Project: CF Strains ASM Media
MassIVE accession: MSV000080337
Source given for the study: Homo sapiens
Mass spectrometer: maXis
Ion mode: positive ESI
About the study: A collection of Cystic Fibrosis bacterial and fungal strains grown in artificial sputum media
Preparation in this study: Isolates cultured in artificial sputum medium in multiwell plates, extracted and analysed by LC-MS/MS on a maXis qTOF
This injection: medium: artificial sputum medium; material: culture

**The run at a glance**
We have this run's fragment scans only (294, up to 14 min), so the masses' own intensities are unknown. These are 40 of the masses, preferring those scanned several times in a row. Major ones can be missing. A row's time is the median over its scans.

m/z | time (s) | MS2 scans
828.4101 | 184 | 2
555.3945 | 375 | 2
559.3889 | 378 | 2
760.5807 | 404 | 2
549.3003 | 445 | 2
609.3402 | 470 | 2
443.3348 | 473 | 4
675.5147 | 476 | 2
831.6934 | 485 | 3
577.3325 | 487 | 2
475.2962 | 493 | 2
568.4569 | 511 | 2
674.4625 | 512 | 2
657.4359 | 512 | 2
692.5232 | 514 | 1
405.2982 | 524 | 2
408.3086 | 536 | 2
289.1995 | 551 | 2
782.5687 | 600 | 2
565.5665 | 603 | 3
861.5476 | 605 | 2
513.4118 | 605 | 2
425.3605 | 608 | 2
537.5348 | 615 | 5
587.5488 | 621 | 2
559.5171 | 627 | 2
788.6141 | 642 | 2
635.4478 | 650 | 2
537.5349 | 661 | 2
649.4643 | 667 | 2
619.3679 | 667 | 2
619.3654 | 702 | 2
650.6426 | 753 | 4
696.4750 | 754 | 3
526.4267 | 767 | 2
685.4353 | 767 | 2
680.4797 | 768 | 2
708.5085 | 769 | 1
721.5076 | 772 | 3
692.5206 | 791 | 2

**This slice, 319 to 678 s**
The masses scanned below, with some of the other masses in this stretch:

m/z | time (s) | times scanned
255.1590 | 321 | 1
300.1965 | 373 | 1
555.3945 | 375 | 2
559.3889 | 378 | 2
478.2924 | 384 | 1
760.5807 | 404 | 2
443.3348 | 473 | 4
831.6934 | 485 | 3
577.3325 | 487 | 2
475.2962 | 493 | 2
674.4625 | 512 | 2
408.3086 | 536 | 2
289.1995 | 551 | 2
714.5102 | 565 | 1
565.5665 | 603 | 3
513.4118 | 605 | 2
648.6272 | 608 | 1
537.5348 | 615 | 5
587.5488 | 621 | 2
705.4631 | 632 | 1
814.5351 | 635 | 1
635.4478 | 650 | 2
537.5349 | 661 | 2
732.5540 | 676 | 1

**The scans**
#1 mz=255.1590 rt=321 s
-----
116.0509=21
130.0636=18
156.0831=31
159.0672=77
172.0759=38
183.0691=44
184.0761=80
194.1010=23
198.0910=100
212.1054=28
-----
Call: Unassigned.

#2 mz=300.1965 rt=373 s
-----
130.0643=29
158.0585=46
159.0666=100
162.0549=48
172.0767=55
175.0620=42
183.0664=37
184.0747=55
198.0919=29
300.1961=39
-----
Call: Formula C19H25NO2 ([M+H]+), rings plus double bonds: 8. No structure assigned.
Peaks:
130.0643 = C9H8N+
162.0549 = C9H8NO2+
172.0767 = C11H10NO+
184.0747 = C12H10NO+
198.0919 = C13H12NO+
300.1961 = C19H26NO2+ precursor

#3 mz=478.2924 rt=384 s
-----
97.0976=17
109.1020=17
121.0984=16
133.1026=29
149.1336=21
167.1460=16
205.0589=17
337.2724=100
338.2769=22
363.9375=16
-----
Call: [M+H]+ of LPE 18:2, C23H44NO7P (rule-based lipid annotation). Double-bond position and branching are not determined.
Peaks:
109.1020 = C8H13+
149.1336 = C11H17+
337.2724 = C21H37O3+

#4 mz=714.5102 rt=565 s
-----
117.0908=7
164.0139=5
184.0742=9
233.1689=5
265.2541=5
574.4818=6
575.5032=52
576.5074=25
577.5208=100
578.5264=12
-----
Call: Best ion formula, uncertain: C39H73NO8P+. This scan alone may not settle the call.
Peaks:
117.0908 = C6H13O2+
265.2541 = C18H33O+
574.4818 = C36H64NO4+
575.5032 = C37H67O4+
577.5208 = C37H69O4+

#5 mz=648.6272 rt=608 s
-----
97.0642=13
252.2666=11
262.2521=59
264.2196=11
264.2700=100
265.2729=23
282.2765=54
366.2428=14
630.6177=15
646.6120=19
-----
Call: Fragments are those of a ceramide. Mass fits Cer 42:2;O2, C42H81NO3, as [M+H]+.
Peaks:
97.0642 = C6H9O+
252.2666 = C17H34N+
262.2521 = C18H32N+
264.2700 = C18H34N+
630.6177 = C42H80NO2+ (H2O lost)

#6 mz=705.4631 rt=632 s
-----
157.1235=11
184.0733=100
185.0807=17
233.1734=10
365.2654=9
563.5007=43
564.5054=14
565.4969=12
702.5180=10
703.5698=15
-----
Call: Small ions: 157.1235 C9H17O2+.

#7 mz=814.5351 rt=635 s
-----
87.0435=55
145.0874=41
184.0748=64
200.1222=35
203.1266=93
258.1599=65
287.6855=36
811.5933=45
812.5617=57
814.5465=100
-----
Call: The ion is best explained as C47H77NO8P+.
Peaks:
87.0435 = C4H7O2+
203.1266 = C10H19O4+
814.5465 = C47H77NO8P+ precursor

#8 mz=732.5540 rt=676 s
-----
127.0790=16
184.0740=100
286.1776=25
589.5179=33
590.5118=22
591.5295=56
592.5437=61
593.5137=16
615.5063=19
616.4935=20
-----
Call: The ion is C40H79NO8P+. Likely class: Glycerophospholipids.
Peaks:
184.0740 = C5H15NO4P+
286.1776 = C11H29NO5P+
589.5179 = C38H69O4+
592.5437 = C34H75NO4P+
593.5137 = C37H69O5+
616.4935 = C38H66NO5+

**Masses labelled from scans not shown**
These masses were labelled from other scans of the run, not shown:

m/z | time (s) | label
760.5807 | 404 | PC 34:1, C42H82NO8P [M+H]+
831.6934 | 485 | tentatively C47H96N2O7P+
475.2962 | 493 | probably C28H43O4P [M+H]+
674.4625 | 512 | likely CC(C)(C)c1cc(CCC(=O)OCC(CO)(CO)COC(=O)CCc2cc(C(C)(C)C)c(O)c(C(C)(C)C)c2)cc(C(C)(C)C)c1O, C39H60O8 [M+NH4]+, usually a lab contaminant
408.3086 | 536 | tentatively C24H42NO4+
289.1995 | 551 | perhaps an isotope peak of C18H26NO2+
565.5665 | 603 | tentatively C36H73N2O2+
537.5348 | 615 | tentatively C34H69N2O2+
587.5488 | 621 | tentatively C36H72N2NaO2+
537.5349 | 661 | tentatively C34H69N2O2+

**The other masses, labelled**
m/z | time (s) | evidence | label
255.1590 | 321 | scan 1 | unknown
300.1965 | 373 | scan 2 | probably C19H25NO2 [M+H]+
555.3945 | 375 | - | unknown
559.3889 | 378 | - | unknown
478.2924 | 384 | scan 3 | LPE 18:2, C23H44NO7P [M+H]+
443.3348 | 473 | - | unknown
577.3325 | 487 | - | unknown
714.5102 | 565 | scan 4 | tentatively C39H73NO8P+
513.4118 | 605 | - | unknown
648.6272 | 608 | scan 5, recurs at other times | Cer 42:2;O2, C42H81NO3 [M+H]+ (perhaps background, or a peak's tail)
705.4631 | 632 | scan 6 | unknown
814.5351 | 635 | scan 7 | C47H77NO8P+
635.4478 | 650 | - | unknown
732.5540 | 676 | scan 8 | C40H79NO8P+